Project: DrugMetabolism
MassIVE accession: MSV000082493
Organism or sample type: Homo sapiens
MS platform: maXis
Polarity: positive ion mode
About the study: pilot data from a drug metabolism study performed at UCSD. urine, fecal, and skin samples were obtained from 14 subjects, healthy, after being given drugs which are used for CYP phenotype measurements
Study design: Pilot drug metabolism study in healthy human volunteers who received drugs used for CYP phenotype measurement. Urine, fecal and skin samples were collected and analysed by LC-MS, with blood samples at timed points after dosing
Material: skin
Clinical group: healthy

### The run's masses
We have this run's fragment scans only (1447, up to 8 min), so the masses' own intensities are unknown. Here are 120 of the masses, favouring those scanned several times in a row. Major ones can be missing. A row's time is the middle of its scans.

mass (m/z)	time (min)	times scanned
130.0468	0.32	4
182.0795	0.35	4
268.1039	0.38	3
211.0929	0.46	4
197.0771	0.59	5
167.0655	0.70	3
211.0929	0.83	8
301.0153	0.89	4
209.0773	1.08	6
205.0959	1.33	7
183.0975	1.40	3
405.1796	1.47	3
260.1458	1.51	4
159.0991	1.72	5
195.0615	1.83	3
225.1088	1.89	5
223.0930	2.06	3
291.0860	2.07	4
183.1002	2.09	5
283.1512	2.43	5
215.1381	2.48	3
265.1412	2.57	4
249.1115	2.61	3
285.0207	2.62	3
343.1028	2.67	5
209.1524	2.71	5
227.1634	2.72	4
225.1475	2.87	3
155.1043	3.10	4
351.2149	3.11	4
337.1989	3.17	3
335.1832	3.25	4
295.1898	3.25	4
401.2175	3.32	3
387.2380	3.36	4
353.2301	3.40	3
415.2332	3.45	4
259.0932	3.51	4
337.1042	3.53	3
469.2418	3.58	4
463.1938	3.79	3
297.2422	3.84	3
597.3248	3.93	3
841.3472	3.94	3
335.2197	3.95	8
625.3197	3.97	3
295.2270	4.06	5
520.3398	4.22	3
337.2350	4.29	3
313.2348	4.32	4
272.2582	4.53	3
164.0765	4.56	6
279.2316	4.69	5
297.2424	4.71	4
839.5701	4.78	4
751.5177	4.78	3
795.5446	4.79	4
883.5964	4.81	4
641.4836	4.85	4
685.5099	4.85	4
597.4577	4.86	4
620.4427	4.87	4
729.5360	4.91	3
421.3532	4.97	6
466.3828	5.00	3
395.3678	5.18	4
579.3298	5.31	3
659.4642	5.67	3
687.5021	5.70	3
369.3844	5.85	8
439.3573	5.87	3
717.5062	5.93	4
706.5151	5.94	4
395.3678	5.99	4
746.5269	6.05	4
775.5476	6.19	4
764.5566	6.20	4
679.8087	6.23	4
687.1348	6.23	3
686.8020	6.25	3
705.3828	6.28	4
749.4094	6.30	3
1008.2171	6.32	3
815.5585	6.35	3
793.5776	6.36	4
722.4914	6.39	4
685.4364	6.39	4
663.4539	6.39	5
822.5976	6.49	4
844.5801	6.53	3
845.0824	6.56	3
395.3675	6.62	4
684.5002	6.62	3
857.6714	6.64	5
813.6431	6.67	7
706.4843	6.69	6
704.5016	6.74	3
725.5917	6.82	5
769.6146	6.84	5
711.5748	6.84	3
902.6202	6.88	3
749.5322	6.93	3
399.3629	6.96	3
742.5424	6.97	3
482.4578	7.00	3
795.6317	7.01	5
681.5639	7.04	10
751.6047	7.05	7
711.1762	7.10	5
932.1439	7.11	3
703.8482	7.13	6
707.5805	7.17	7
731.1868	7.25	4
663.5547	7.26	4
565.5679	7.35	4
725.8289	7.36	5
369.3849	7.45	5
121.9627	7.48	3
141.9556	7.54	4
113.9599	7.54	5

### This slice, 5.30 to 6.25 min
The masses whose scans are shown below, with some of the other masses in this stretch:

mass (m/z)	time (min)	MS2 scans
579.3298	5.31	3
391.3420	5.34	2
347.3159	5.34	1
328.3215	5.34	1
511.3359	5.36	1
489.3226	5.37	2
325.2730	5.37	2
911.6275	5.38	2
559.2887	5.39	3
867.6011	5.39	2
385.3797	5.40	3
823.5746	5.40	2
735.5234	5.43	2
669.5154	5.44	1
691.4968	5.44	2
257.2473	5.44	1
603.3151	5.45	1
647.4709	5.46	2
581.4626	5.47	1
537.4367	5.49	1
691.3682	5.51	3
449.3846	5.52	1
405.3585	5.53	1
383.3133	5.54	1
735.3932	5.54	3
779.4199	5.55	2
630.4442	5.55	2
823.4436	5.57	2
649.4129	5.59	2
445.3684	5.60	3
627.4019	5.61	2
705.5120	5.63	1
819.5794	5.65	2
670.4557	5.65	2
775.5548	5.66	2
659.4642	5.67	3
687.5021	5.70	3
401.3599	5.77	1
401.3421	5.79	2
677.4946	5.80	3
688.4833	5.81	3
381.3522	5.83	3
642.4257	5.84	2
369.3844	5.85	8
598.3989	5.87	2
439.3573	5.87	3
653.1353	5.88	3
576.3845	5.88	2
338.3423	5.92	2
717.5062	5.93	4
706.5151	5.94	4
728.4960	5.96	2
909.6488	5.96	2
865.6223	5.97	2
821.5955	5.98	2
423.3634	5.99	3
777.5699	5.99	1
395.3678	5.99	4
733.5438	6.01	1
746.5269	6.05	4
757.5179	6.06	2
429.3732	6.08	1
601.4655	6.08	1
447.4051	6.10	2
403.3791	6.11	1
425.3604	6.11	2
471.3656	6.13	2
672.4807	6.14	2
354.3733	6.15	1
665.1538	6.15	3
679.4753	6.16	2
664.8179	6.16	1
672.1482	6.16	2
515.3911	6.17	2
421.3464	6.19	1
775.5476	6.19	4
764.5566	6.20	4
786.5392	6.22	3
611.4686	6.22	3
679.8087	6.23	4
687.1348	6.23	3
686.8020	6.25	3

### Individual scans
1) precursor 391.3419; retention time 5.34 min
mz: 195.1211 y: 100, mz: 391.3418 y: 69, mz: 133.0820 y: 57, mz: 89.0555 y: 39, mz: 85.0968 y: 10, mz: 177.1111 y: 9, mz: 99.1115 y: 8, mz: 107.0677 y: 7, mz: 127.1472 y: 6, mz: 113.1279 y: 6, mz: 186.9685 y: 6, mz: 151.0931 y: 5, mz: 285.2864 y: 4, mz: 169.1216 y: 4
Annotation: Tentative composition C22H47O5+. A better scan would help confirm this.

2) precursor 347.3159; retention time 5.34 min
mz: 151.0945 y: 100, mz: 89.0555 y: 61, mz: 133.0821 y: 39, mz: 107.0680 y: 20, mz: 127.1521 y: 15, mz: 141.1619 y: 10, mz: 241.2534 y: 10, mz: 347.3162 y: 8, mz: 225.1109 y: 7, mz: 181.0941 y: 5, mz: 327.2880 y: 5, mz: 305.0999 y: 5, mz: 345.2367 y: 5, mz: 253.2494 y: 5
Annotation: Composition C20H43O4+; not identified further. A better scan would help confirm this.

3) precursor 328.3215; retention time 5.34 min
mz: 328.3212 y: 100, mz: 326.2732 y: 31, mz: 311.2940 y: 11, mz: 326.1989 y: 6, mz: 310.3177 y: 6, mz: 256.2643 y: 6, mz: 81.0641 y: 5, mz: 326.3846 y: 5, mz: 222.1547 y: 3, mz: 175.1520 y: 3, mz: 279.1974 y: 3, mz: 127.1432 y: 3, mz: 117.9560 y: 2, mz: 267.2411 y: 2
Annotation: Tentative composition C20H42NO2+.

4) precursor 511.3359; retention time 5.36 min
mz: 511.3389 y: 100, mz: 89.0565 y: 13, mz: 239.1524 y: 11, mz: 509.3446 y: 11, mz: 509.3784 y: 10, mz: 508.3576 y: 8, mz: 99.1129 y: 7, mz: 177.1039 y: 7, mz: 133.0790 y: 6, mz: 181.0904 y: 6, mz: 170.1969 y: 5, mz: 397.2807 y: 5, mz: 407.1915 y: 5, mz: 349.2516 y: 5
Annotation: Tentative composition C30H48NaO5+. This ion alone may not settle the call.

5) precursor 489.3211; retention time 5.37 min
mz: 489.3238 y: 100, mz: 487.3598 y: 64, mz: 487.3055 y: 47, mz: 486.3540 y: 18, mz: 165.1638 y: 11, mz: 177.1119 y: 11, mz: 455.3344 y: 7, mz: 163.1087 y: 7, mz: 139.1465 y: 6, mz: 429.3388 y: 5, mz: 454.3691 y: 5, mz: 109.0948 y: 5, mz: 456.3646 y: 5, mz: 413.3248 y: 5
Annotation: Mass differences fit H2S to 455.3344. Small ions: 165.1638 C12H21+, 139.1465 C10H19+. Formula: undetermined. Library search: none.

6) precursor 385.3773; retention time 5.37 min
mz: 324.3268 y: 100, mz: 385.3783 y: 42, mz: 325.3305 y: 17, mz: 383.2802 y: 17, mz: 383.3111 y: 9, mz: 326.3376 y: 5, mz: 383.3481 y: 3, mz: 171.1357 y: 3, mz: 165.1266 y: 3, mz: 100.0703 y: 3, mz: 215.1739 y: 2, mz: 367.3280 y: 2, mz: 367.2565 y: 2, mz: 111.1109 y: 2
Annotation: C23H49N2O2+; most likely C23H48N2O2 as [M+H]+. No structure assigned.
Annotated peaks:
385.3783: precursor
326.3376: C21H44NO+
324.3268: C21H42NO+
Possible structures for C23H48N2O2 [M+H]+ (probability):
N,N-dimethyl-3-(octadecanoylamino)propan-1-amine oxide, CCCCCCCCCCCCCCCCCC(=O)NCCC[N+](C)(C)[O-], p=49%
other, p=51%

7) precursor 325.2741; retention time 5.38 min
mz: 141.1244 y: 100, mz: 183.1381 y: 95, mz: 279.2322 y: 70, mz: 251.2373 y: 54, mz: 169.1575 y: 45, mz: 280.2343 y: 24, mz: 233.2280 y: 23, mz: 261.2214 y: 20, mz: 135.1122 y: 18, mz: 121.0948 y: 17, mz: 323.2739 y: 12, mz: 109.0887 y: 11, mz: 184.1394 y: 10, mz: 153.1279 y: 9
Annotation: Composition C20H37O3+; not identified further.
Annotated peaks:
279.2322: C18H31O2+
261.2214: C18H29O+
251.2373: C17H31O+
183.1381: C11H19O2+
169.1575: C11H21O+
153.1279: C10H17O+

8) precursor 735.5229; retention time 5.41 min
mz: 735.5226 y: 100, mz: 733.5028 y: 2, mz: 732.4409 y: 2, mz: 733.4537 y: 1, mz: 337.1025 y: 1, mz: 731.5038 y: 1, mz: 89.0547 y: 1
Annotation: Tentative composition C37H76NaO12+. This ion alone may not settle the call.

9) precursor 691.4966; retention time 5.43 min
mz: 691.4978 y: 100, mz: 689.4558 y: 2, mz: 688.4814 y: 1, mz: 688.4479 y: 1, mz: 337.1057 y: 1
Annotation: Tentative composition C35H72NaO11+. This ion alone may not settle the call.

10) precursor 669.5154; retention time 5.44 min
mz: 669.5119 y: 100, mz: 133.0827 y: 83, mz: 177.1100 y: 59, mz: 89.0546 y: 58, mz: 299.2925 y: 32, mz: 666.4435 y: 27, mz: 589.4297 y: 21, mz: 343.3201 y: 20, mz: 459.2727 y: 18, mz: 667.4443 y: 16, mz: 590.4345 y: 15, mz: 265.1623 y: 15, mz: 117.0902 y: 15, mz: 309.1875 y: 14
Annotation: Tentative composition C35H73O11+.

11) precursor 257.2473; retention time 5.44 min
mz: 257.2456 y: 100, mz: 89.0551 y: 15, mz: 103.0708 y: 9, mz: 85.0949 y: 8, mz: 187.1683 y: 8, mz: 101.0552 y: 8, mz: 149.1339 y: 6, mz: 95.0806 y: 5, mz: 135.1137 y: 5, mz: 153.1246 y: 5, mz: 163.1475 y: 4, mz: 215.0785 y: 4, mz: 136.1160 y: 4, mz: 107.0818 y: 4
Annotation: Tentative composition C16H33O2+.

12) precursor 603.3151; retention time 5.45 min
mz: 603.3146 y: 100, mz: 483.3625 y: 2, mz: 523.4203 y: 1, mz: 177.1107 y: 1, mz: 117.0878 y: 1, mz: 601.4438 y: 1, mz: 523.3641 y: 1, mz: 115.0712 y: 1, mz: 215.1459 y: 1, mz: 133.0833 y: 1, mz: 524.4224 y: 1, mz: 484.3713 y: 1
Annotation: Tentative composition C28H51NaO10P+. The selected precursor is its M+2 isotope peak.

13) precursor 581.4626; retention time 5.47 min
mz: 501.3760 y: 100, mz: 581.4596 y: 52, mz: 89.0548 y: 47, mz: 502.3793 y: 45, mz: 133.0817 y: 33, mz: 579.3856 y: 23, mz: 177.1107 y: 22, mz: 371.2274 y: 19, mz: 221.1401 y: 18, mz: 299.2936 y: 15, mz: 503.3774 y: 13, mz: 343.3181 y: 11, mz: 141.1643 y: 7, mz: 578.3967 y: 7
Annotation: C31H65O9+; most likely C31H64O9 as [M+H]+. No structure assigned.
Annotated peaks:
581.4596: precursor
501.3760: C28H53O7+
371.2274: C16H35O9+
343.3181: C21H43O3+
299.2936: C19H39O2+
141.1643: C10H21+
Possible structures for C31H64O9 [M+H]+ (probability):
CCCCCCCCCCCCCCCOCCOCCOCCOCCOCCOCCOCCOCCO, p=31%
other, p=69%

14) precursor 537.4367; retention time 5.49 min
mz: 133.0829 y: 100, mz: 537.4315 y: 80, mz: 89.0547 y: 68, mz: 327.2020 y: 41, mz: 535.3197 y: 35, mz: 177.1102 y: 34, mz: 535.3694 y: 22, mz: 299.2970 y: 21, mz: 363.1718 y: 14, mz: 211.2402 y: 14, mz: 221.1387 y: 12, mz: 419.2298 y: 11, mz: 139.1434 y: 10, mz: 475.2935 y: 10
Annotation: C29H61O8+; most likely C29H60O8 as [M+H]+. No structure assigned. Some main peaks are unassigned, so the spectrum may be mixed.

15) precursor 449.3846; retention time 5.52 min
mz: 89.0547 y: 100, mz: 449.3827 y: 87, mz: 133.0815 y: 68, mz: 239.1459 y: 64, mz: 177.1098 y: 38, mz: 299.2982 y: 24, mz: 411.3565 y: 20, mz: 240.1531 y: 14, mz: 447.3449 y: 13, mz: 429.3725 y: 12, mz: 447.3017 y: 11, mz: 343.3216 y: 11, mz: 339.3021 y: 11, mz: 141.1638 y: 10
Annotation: Tentative composition C25H53O6+. A better scan would help confirm this.

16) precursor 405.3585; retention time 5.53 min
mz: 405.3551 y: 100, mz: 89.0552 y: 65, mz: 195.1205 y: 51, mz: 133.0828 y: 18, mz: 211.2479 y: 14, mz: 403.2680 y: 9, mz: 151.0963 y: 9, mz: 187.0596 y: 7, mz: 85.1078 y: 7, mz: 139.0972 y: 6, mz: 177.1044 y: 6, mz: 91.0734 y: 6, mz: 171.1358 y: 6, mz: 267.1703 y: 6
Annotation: Composition C23H49O5+; not identified further. A better scan would help confirm this.

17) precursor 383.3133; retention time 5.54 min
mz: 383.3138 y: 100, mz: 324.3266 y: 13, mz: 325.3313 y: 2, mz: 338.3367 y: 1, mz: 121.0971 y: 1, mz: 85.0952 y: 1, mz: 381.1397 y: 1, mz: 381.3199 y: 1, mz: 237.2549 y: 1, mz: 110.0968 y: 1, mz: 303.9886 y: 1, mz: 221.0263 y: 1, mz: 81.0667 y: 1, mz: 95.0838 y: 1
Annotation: Composition C21H44NaO4+; not identified further. This ion alone may not settle the call.

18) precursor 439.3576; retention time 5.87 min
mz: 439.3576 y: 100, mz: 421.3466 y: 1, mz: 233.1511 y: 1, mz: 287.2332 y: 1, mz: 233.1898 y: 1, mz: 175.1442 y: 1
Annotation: Composition C30H47O2+; not identified further.
Annotated peaks:
439.3576: precursor
421.3466: C30H45O+
287.2332: C20H31O+
233.1898: C16H25O+
233.1511: C15H21O2+

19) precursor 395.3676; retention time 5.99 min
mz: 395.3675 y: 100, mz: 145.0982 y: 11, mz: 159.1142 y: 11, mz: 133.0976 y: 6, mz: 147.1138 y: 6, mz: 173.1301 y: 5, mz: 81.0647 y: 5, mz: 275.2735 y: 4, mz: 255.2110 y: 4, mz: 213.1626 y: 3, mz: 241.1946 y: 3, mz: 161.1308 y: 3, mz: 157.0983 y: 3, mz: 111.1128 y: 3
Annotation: Tentative composition C29H47+. A better scan would help confirm this.

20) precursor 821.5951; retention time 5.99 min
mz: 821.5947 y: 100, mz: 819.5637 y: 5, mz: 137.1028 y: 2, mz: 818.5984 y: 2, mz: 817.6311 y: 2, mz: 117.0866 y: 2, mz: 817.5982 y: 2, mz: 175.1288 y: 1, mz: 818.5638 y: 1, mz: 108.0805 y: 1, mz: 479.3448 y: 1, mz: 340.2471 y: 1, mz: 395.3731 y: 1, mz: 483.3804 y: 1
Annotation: Tentative composition C42H86NaO13+. This ion alone may not settle the call.

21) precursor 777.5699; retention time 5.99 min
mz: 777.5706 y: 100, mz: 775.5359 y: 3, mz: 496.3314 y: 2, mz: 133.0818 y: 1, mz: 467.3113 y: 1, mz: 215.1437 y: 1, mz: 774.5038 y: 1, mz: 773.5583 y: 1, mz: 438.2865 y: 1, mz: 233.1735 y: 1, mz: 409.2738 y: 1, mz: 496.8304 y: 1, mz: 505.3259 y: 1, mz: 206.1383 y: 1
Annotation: Tentative composition C40H82NaO12+. This ion alone may not settle the call.

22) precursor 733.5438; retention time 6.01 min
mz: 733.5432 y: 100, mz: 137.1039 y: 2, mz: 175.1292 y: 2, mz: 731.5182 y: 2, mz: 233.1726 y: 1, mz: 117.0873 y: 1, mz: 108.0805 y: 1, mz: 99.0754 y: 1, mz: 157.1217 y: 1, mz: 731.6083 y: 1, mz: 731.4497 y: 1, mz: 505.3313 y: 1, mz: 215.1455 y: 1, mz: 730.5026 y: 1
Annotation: Composition C38H78NaO11+; not identified further. This ion alone may not settle the call.

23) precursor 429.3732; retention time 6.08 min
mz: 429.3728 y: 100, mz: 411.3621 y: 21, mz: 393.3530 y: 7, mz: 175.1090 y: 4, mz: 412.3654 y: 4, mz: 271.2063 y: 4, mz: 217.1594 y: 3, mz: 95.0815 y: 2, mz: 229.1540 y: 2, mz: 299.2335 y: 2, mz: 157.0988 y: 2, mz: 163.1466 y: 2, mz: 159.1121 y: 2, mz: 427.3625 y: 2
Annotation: C29H49O2+; most likely C29H48O2 as [M+H]+. No structure assigned.
Annotated peaks:
429.3728: precursor
411.3621: C29H47O+
393.3530: C29H45+
299.2335: C21H31O+
271.2063: C19H27O+
217.1594: C15H21O+
163.1466: C12H19+
157.0988: C12H13+
Possible structures for C29H48O2 [M+H]+ (probability):
CCC(CCC(C)C1CCC2C3C(=O)C=C4CC(O)CCC4(C)C3CCC12C)C(C)C, p=12%
CCC(CCC(C)C1CCC2C3C(C=O)=C4CC(O)CCC4(C)C3CCC12C)C(C)C, p=8%
Stigmastane-3,6-dione, CCC(CCC(C)C1CCC2C3CC(=O)C4CC(=O)CCC4(C)C3CCC12C)C(C)C, p=4%
other, p=76%

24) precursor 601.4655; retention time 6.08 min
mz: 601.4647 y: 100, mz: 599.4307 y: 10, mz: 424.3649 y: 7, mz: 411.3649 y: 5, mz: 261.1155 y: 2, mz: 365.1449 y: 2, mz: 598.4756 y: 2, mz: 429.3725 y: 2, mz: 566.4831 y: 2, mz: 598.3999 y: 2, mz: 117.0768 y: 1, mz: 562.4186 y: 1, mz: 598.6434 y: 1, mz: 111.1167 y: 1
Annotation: Composition C32H66NaO8+; not identified further. This ion alone may not settle the call.

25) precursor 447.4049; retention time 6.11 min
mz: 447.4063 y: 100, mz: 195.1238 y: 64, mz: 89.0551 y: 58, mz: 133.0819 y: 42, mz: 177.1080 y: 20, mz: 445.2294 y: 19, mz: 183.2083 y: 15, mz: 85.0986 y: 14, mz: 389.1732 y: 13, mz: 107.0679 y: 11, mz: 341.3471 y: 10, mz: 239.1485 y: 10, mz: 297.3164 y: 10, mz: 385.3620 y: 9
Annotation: Tentative composition C26H55O5+. Some main peaks are unassigned, so the spectrum may be mixed.

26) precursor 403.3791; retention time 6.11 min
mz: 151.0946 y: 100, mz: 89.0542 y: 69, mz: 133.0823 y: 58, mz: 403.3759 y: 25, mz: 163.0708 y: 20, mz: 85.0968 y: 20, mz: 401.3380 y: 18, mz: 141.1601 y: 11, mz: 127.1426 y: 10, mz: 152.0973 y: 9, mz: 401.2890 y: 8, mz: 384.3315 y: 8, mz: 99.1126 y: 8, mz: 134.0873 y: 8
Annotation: [M+H]+ of C24H50O4; a weak lead is 2-[2-(2-octadecoxyethoxy)ethoxy]ethanol, CCCCCCCCCCCCCCCCCCOCCOCCOCCO or something close to it. Some main peaks are unassigned, so the spectrum may be mixed.

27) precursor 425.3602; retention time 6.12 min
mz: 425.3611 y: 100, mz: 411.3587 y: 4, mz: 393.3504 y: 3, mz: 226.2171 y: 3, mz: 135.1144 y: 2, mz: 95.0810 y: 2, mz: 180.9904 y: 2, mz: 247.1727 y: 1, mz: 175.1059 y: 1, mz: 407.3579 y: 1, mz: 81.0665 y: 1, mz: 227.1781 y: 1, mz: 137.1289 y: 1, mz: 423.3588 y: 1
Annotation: Appears at about the same time as scan 26, and together they fit one molecule, C24H50O4, as [M+H]+ there and [M+Na]+ here. That would make the ion C24H50NaO4+.

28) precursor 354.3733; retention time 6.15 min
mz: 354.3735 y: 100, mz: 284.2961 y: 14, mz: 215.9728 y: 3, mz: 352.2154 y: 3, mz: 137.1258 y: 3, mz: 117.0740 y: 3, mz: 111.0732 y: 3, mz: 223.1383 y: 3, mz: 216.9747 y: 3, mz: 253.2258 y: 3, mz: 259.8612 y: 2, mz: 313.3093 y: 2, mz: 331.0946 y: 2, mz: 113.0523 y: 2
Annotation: Tentative composition C23H48NO+. A better scan would help confirm this.

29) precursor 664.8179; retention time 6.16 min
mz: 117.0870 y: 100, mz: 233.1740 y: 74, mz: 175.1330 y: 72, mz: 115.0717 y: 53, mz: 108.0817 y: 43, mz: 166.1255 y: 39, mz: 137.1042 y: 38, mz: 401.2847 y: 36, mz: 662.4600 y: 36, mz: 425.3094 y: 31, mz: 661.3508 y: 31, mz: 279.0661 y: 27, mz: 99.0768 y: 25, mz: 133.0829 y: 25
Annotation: Small ions: 108.0817 C7H10N+. Formula: undetermined. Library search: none.

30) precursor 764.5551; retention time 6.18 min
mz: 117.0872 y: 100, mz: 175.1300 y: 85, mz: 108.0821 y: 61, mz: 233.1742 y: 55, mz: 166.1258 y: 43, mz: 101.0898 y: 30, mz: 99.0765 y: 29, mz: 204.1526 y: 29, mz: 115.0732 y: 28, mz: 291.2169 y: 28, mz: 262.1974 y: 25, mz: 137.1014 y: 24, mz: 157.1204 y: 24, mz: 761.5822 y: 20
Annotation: Tentative composition C42H79NNaO9+. This ion alone may not settle the call.

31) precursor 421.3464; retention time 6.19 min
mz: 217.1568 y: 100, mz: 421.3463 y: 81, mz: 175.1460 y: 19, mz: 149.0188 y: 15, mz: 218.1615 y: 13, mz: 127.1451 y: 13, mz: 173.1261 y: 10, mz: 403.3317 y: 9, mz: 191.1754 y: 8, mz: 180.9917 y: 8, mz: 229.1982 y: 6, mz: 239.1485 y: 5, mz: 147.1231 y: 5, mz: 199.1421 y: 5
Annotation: Tentative composition C30H45O+. A better scan would help confirm this.
Annotated peaks:
421.3463: precursor
403.3317: C30H43+
217.1568: C15H21O+
175.1460: C13H19+
Possible structures for C30H46O2 [M+H-H2O]+ (probability):
CC(C)C1C(O)CC2(C)CCC3(C)C(=CCC4C5(C)C=CC(=O)C(C)(C)C5CCC43C)C12, p=10%
other, p=90%

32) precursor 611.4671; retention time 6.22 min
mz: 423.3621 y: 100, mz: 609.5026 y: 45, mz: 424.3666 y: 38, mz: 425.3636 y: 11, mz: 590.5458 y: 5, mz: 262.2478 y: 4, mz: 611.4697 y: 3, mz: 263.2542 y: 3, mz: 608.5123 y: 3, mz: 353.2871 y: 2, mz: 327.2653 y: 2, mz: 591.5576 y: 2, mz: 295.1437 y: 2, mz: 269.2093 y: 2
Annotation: C39H63O5+; most likely C39H62O5 as [M+H]+. No structure assigned. Likely class: Prenol lipids. A better scan would help confirm this.
Annotated peaks:
611.4697: precursor
425.3636: C26H49O4+
423.3621: C30H47O+

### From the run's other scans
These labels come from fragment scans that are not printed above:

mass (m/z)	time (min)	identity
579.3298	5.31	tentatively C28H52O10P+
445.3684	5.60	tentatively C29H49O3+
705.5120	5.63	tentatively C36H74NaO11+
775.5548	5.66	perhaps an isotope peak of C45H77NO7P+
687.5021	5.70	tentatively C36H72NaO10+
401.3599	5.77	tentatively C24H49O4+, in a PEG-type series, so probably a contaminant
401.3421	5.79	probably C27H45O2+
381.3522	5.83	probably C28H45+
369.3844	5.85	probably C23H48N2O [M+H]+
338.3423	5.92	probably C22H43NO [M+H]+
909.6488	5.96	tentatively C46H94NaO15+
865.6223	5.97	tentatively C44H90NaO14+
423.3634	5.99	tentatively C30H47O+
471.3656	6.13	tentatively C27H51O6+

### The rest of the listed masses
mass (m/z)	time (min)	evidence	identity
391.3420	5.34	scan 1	tentatively C22H47O5+
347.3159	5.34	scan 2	probably C20H43O4+
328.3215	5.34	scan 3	tentatively C20H42NO2+
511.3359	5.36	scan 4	tentatively C30H48NaO5+
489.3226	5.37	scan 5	not assigned
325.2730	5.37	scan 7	C20H37O3+
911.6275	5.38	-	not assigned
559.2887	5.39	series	likely an ethoxylated polymer, in a series with steps of C2H4O
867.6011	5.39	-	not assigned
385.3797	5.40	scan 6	probably C23H48N2O2 [M+H]+
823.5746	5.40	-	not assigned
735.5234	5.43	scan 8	tentatively C37H76NaO12+
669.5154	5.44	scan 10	tentatively C35H73O11+
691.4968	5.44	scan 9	tentatively C35H72NaO11+
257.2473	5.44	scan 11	tentatively C16H33O2+
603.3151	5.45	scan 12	perhaps an isotope peak of C28H51NaO10P+, in a PEG-type series, so probably a contaminant
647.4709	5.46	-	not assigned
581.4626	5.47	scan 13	probably C31H64O9 [M+H]+
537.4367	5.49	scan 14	probably C29H60O8 [M+H]+ (the spectrum may be mixed)
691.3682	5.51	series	likely an ethoxylated polymer, in a series with steps of C2H4O
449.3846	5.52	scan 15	tentatively C25H53O6+
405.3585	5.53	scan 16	probably C23H49O5+
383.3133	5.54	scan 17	probably C21H44NaO4+
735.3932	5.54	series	likely an ethoxylated polymer, in a series with steps of C2H4O
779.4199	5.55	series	likely an ethoxylated polymer, in a series with steps of C2H4O
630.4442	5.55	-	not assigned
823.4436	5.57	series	likely an ethoxylated polymer, in a series with steps of C2H4O
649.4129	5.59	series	likely an ethoxylated polymer, in a series with steps of C2H4O
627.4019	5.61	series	likely an ethoxylated polymer, in a series with steps of C2H4O
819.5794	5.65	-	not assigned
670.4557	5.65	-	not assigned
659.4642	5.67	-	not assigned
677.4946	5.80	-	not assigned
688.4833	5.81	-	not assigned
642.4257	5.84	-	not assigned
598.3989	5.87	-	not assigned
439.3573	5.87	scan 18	C30H47O2+
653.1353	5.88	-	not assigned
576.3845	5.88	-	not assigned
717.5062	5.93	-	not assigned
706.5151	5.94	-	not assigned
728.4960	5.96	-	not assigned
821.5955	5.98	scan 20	tentatively C42H86NaO13+
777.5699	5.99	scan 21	tentatively C40H82NaO12+
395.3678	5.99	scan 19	tentatively C29H47+
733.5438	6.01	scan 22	probably C38H78NaO11+
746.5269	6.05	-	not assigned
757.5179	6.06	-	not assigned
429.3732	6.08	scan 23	probably C29H48O2 [M+H]+
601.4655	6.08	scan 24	probably C32H66NaO8+
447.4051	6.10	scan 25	tentatively C26H55O5+ (the spectrum may be mixed)
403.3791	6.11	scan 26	tentatively 2-[2-(2-octadecoxyethoxy)ethoxy]ethanol or an isomer, C24H50O4 [M+H]+ (the spectrum may be mixed), usually a lab contaminant
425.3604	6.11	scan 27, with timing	probably [M+Na]+ of the molecule that gives 403.3791 (tentatively 2-[2-(2-octadecoxyethoxy)ethoxy]ethanol or an isomer), usually a lab contaminant
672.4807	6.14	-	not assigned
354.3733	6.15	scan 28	tentatively C23H48NO+
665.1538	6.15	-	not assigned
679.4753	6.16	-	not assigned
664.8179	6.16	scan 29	not assigned
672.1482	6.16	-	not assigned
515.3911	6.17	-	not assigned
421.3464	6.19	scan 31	tentatively C30H45O+
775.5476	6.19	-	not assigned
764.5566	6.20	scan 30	tentatively C42H79NNaO9+
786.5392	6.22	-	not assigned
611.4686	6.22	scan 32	probably C39H62O5 [M+H]+
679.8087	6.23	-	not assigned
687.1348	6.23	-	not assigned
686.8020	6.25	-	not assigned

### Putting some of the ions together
- At 6.11 min, 2 masses probably come from one molecule, tentatively 2-[2-(2-octadecoxyethoxy)ethoxy]ethanol or an isomer (C24H50O4), usually a lab contaminant: 403.3791 [M+H]+ and 425.3604 [M+Na]+.